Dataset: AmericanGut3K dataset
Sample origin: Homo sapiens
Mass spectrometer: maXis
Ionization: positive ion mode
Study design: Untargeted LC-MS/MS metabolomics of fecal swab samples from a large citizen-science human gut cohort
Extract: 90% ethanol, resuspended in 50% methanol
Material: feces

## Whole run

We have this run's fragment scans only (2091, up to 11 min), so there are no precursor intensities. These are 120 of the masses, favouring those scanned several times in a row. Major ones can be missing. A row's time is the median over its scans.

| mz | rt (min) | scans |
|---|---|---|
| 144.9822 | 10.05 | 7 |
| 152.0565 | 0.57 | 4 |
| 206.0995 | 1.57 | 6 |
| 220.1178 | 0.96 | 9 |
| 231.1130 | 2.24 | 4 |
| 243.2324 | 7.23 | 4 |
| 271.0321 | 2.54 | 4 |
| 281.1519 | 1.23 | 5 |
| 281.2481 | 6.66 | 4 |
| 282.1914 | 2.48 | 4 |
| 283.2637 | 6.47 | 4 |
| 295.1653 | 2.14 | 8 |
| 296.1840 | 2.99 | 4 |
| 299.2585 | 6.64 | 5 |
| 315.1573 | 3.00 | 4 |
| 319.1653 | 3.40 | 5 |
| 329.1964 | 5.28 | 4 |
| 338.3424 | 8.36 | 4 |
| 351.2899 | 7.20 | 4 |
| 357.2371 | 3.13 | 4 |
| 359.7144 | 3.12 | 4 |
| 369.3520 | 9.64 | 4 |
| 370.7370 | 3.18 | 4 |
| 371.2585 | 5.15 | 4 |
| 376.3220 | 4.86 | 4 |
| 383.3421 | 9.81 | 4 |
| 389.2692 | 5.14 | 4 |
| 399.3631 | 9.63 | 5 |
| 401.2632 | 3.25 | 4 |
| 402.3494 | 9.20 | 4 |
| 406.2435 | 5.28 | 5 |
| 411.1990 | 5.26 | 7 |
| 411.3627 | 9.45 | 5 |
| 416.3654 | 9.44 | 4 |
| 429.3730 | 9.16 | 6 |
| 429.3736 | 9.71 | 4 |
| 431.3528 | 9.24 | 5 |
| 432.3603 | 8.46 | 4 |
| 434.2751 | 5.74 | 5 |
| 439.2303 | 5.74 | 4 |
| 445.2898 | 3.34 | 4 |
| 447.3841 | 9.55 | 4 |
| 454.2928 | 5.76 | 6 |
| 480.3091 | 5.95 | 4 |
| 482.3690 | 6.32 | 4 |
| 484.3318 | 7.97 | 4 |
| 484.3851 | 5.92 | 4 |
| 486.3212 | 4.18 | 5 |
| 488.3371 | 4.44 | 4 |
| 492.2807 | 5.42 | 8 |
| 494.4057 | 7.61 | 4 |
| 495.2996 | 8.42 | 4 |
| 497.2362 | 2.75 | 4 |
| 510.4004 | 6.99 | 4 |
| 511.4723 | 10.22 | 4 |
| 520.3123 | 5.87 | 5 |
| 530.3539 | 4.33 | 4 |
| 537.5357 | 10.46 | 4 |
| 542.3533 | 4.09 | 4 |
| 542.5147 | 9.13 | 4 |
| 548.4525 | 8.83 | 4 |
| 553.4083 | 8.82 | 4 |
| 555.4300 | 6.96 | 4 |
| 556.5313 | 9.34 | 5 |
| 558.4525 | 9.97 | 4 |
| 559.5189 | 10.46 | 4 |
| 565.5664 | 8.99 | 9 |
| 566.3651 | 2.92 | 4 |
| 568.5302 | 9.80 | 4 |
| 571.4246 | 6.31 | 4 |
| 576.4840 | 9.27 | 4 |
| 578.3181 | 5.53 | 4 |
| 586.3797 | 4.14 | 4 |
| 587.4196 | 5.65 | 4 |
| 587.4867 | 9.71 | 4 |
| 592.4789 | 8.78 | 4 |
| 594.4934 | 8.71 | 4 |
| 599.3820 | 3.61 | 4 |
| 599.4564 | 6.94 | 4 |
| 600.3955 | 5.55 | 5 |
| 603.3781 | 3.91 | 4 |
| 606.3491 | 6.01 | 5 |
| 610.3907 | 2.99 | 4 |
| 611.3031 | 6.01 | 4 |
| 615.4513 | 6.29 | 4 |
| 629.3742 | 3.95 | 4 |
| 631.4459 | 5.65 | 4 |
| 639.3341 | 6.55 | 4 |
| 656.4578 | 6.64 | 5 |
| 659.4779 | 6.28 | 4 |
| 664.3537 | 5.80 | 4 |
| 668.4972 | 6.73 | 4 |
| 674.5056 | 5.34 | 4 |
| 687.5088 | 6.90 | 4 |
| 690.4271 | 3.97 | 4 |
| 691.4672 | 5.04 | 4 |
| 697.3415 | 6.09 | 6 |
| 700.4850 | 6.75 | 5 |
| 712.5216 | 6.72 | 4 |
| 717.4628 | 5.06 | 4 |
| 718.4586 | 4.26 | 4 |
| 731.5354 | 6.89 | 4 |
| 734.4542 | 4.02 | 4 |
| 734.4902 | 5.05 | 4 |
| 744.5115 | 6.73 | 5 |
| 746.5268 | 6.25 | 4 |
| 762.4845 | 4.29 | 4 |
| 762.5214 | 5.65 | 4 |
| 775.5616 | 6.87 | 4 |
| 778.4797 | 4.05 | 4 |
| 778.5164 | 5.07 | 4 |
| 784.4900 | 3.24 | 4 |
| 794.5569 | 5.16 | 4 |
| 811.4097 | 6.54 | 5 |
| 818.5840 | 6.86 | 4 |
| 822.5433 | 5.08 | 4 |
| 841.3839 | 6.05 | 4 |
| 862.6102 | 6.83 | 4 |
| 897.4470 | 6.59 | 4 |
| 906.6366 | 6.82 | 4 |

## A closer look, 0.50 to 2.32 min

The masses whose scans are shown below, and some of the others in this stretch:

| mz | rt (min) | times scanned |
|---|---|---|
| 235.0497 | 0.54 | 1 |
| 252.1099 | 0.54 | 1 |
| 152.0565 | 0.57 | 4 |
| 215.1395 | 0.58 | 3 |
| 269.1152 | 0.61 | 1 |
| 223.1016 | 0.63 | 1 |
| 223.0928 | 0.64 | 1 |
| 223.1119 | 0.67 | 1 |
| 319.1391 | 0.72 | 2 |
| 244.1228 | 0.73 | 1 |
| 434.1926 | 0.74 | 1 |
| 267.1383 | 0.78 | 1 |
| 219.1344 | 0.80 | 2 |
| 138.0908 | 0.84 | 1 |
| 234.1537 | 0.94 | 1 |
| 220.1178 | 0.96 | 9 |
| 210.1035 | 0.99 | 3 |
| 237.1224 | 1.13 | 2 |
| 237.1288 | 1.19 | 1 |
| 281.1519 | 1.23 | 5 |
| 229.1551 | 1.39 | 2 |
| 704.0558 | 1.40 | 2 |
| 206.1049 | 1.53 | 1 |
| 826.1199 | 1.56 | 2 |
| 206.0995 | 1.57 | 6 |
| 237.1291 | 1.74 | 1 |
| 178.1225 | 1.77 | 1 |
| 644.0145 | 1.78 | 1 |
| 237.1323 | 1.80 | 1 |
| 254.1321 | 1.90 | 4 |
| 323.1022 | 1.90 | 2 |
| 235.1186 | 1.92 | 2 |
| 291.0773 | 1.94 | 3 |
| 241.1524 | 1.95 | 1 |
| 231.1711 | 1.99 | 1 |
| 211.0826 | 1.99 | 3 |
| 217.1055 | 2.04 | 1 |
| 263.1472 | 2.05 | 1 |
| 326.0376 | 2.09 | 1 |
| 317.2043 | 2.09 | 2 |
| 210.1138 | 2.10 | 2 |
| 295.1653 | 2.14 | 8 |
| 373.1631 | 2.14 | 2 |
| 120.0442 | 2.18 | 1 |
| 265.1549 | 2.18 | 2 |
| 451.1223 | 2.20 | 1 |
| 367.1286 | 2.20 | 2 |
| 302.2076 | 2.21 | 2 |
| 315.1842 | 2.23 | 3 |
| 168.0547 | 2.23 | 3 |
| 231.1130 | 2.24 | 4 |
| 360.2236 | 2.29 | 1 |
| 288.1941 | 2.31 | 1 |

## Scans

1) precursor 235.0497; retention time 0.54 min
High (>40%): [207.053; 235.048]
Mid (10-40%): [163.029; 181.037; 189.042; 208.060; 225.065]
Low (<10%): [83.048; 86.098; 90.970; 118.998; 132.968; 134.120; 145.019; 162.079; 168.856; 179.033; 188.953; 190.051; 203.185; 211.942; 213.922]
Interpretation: Reads as metal adduct ion.

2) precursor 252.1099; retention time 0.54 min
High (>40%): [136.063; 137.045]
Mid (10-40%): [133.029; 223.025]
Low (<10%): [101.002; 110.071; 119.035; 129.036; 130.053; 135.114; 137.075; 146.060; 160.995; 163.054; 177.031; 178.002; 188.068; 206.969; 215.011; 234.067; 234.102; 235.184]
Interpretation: Tentatively cordycepin, Nc1ncnc2c1ncn2C1OC(CO)CC1O or a related isomer (C10H13N5O3, [M+H]+).
Possible structures for C10H13N5O3 [M+H]+ (probability):
cordycepin, Nc1ncnc2c1ncn2C1OC(CO)CC1O 0.25
Oxetanocin A, Nc1ncnc2c1ncn2C1OC(CO)C1CO 0.04
5'-deoxyadenosine, CC1OC(n2cnc3c(N)ncnc32)C(O)C1O 0.03
none of these 0.68
Fragment ions:
m/z 137.045 C5H5N4O+
m/z 136.063 C7H8N2O+•
m/z 119.035 C5H3N4+
m/z 110.071 C5H8N3+

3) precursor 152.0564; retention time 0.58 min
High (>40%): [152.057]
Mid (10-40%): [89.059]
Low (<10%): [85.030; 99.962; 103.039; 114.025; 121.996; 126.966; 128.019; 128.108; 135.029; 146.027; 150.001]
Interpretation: Composition C5H6N5O+; not identified further. A better scan would help confirm this.

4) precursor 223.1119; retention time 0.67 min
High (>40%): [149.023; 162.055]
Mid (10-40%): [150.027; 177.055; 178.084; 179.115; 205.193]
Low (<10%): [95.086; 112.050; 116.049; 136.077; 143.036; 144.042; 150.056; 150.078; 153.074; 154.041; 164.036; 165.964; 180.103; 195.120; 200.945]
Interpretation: No annotation.

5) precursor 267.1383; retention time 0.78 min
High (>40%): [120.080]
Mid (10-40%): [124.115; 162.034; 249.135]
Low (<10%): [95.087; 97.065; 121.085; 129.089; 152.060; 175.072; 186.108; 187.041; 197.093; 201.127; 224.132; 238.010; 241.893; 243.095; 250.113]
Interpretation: Small ions: 120.080 C8H10N+, 97.065 C6H9O+. Often a marker: 120.080 (phenylalanine immonium); isomers are possible.

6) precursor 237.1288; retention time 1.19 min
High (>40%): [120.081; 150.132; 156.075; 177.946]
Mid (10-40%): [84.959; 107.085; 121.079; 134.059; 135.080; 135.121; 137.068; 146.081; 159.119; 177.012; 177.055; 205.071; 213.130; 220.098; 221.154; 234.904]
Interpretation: Small ions: 107.085 C8H11+.

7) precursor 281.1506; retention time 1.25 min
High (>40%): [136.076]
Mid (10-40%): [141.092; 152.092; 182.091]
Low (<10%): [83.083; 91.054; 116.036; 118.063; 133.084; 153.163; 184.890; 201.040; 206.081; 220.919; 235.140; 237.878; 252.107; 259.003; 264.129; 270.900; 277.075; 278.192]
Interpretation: Ion C14H21N2O4+, likely [M+H]+ of C14H20N2O4; structure open.
Fragment ions:
m/z 206.081 C11H12NO3+
m/z 153.163 C11H21+
m/z 152.092 C5H14NO4+
m/z 136.076 C8H10NO+
m/z 91.054 C7H7+

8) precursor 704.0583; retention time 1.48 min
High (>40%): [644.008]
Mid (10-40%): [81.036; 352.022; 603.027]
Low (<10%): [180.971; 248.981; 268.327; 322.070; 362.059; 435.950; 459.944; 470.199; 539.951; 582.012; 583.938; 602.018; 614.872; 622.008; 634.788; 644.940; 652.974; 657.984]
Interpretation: Formula only (level 4): C26H30BrF2NO12, [M+K]+.
Fragment ions:
m/z 644.008 C24H24BrF2KO11+•
m/z 470.199 C23H30F2NO7+
m/z 180.971 C3H4F2KO4+

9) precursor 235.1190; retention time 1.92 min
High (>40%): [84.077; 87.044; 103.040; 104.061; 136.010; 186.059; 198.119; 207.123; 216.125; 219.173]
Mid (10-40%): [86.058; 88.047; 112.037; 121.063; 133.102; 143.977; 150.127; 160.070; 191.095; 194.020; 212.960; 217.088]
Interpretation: Losses from the precursor: CO to 207.123. Small ions: 103.040 C4H7O3+, 87.044 C4H7O2+.

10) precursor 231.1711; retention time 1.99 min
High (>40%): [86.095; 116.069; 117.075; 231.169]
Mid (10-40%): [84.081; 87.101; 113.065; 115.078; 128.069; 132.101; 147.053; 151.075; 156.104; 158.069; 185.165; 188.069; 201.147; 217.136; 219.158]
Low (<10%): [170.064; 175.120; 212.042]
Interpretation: Tentative composition C11H23N2O3+.

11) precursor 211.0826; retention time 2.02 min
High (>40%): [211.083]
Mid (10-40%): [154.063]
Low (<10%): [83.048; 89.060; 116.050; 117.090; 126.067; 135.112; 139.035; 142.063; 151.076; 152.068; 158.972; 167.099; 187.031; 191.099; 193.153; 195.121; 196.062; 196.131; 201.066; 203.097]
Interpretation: Composition C8H11N4O3+; not identified further.

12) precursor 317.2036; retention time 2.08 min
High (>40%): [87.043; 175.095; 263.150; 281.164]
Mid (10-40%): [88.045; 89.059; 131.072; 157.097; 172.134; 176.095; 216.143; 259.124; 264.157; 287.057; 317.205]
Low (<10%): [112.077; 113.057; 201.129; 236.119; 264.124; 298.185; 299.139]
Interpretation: Small ions: 89.059 C4H9O2+, 87.043 C4H7O2+. Often a marker: 89.059 (polyethylene glycol unit); isomers are possible.

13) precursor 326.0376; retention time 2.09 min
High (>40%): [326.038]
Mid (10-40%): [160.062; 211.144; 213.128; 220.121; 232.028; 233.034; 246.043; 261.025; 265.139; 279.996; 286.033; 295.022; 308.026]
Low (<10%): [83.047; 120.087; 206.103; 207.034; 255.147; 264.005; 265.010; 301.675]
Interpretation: [M+H]+ of C11H11N5O3S2, probably Urothion, CSc1c(C(O)CO)sc2nc3nc(N)[nH]c(=O)c3nc12.

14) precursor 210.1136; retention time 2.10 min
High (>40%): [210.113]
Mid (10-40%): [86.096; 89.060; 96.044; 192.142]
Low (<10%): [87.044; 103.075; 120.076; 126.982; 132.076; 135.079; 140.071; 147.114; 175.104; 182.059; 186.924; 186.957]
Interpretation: Tentative composition C11H16NO3+. A better scan would help confirm this.

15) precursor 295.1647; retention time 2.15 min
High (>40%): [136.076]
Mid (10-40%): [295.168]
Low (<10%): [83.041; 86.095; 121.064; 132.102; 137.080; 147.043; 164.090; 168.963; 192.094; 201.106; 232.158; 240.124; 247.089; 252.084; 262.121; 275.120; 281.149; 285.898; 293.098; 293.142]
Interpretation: Tentatively H-Tyr-Leu-OH, CC(C)CC(NC(=O)C(N)Cc1ccc(O)cc1)C(=O)O or a related isomer (C15H22N2O4, [M+H]+).
Fragment ions:
m/z 136.076 C8H10NO+
m/z 132.102 C6H14NO2+
m/z 121.064 C8H9O+

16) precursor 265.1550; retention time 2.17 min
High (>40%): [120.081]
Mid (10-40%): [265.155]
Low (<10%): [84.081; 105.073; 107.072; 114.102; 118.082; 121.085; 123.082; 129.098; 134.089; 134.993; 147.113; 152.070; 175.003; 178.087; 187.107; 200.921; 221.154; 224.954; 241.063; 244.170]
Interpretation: Ion C14H21N2O3+, likely [M+H]+ of C14H20N2O3; structure open. A better scan would help confirm this.
Fragment ions:
m/z 265.155 C14H21N2O3+ (precursor)
m/z 152.070 C8H10NO2+
m/z 120.081 C8H10N+

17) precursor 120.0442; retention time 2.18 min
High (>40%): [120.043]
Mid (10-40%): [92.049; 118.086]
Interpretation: Ion C7H6NO+, likely [M+H]+ of C7H5NO; structure open. A better scan would help confirm this.
Fragment ions:
m/z 120.043 C7H6NO+ (precursor)
m/z 92.049 C6H6N+

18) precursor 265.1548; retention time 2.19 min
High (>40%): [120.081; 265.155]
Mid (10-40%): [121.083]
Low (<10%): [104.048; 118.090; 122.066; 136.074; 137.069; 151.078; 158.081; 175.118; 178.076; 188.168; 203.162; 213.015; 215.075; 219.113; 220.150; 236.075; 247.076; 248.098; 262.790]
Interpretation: Ion C14H21N2O3+, likely [M+H]+ of C14H20N2O3; structure open. Likely class: Carboxylic acids and derivatives.
Possible structures for C14H20N2O3 [M+H]+ (probability):
Phenylalanylvaline, CC(C)C(NC(=O)C(N)Cc1ccccc1)C(=O)O 0.30
none of these 0.70
Fragment ions:
m/z 265.155 C14H21N2O3+ (precursor)
m/z 219.113 C12H15N2O2+
m/z 158.081 C7H12NO3+
m/z 120.081 C8H10N+

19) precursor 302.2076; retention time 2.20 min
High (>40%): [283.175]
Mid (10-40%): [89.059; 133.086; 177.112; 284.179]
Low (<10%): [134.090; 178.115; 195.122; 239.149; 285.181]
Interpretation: Probably not a sample metabolite as such: magnesium adduct ion, MgC16H31O2Na+.

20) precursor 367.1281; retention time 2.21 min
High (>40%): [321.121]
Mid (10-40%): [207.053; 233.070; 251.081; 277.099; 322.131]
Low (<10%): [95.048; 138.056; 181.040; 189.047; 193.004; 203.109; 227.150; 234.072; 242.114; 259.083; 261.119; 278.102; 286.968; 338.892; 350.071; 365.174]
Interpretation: Tentative composition C20H19N2O5+. A better scan would help confirm this.
Fragment ions:
m/z 322.131 C19H18N2O3+•
m/z 321.121 C19H17N2O3+
m/z 251.081 C15H11N2O2+
m/z 233.070 C15H9N2O+
m/z 207.053 C10H9NO4+•

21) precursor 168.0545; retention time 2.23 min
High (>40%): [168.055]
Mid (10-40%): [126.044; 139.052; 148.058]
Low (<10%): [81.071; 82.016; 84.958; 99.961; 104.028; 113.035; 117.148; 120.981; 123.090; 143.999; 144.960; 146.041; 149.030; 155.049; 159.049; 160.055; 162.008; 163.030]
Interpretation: Losses from the precursor: C2H2O to 126.044.

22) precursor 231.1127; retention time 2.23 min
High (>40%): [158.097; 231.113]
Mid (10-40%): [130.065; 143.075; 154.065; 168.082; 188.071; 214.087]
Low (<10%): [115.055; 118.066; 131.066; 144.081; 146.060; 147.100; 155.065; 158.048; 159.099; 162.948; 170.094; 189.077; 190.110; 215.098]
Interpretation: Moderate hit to Tetrahydroharman-3-carboxylic acid, C1(C)NC(C(=O)O)Cc2c1[nH]c1ccccc21; C13H14N2O2 as [M+H]+. The formula is firmer than the structure.
Fragment ions:
m/z 231.113 C13H15N2O2+ (precursor)
m/z 214.087 C13H12NO2+
m/z 188.071 C11H10NO2+
m/z 158.097 C11H12N+
m/z 154.065 C11H8N+
m/z 146.060 C9H8NO+
m/z 144.081 C10H10N+
m/z 130.065 C9H8N+

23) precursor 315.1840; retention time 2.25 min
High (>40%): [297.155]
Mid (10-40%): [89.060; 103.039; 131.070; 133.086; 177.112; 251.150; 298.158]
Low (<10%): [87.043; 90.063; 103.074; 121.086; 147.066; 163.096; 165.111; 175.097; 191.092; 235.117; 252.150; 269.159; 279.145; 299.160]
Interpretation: Probably not a sample metabolite as such: magnesium adduct ion, MgC15H31O3S+.

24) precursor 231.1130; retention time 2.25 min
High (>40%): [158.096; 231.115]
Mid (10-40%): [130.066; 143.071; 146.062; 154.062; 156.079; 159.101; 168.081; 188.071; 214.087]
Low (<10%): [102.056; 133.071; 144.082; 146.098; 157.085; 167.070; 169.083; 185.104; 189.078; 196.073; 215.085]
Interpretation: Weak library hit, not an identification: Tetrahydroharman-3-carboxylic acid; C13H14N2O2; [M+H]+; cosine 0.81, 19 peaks. Tentative formulas, best first: C13H15N2O2+ 0.94. The first would be C13H14N2O2 as [M+H]+. Under C13H15N2O2+: fragment formulas: 214.087 C13H12NO2+, 188.071 C11H10NO2+, 168.081 C12H10N+, 158.096 C11H12N+, 102.056 C4H8NO2+. Losses from the precursor: NH3 to 214.087.

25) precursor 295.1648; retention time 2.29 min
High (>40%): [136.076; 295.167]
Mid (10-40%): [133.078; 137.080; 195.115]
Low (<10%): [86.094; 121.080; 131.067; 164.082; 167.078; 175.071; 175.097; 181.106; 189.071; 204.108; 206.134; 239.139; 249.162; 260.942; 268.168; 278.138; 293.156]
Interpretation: Ion C15H23N2O4+, likely [M+H]+ of C15H22N2O4; structure open.
Fragment ions:
m/z 295.167 C15H23N2O4+ (precursor)
m/z 278.138 C15H20NO4+
m/z 239.139 C12H19N2O3+
m/z 175.097 C8H15O4+
m/z 175.071 C6H11N2O4+
m/z 136.076 C8H10NO+

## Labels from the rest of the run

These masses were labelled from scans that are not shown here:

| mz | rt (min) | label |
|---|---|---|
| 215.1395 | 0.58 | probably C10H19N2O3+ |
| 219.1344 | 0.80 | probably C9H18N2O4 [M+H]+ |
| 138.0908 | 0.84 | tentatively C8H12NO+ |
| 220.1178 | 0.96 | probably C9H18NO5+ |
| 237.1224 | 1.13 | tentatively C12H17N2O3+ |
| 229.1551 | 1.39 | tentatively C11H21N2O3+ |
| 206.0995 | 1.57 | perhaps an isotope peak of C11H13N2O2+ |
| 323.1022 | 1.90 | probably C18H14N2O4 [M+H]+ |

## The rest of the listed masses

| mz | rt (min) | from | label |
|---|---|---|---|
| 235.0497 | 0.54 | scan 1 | probably a metal adduct ion |
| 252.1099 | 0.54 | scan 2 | tentatively cordycepin or an isomer, C10H13N5O3 [M+H]+ |
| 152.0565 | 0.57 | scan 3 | probably C5H6N5O+ |
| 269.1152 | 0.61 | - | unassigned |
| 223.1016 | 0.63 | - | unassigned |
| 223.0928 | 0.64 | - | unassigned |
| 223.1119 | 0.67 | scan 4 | unassigned |
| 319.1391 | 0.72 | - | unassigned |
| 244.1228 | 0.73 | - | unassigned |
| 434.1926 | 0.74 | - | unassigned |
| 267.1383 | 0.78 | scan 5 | unassigned |
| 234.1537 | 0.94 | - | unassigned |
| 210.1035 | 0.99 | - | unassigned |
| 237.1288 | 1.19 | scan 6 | unassigned |
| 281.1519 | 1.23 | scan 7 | probably C14H20N2O4 [M+H]+ |
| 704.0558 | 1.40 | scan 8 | probably C26H30BrF2NO12 [M+K]+ |
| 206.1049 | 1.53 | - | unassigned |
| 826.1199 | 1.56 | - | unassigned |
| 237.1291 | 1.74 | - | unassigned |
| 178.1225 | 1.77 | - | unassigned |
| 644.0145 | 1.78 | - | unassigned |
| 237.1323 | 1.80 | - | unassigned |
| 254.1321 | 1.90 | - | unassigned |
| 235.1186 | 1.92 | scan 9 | unassigned |
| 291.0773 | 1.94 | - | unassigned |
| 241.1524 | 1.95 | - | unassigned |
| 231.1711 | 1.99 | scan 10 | tentatively C11H23N2O3+ |
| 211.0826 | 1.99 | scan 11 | probably C8H11N4O3+ |
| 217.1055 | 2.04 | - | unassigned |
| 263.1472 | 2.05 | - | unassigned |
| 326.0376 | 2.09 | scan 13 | likely Urothion, C11H11N5O3S2 [M+H]+ |
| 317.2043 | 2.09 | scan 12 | unassigned |
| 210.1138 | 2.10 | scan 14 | tentatively C11H16NO3+ |
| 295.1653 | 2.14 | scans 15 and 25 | tentatively H-Tyr-Leu-OH or an isomer, C15H22N2O4 [M+H]+ |
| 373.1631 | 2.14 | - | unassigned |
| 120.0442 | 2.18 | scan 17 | probably C7H5NO [M+H]+ |
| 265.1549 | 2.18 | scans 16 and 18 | probably C14H20N2O3 [M+H]+ |
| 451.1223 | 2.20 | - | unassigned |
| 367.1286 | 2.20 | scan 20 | tentatively C20H19N2O5+ |
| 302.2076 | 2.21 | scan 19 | probably a magnesium adduct ion |
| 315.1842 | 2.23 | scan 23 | probably a magnesium adduct ion, in a PEG-type series, so probably a contaminant |
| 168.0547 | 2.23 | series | likely a PEG-type polymer or detergent, in a series 44.026 Da apart in neutral mass |
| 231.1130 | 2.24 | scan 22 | tentatively Tetrahydroharman-3-carboxylic acid or an isomer, C13H14N2O2 [M+H]+ |
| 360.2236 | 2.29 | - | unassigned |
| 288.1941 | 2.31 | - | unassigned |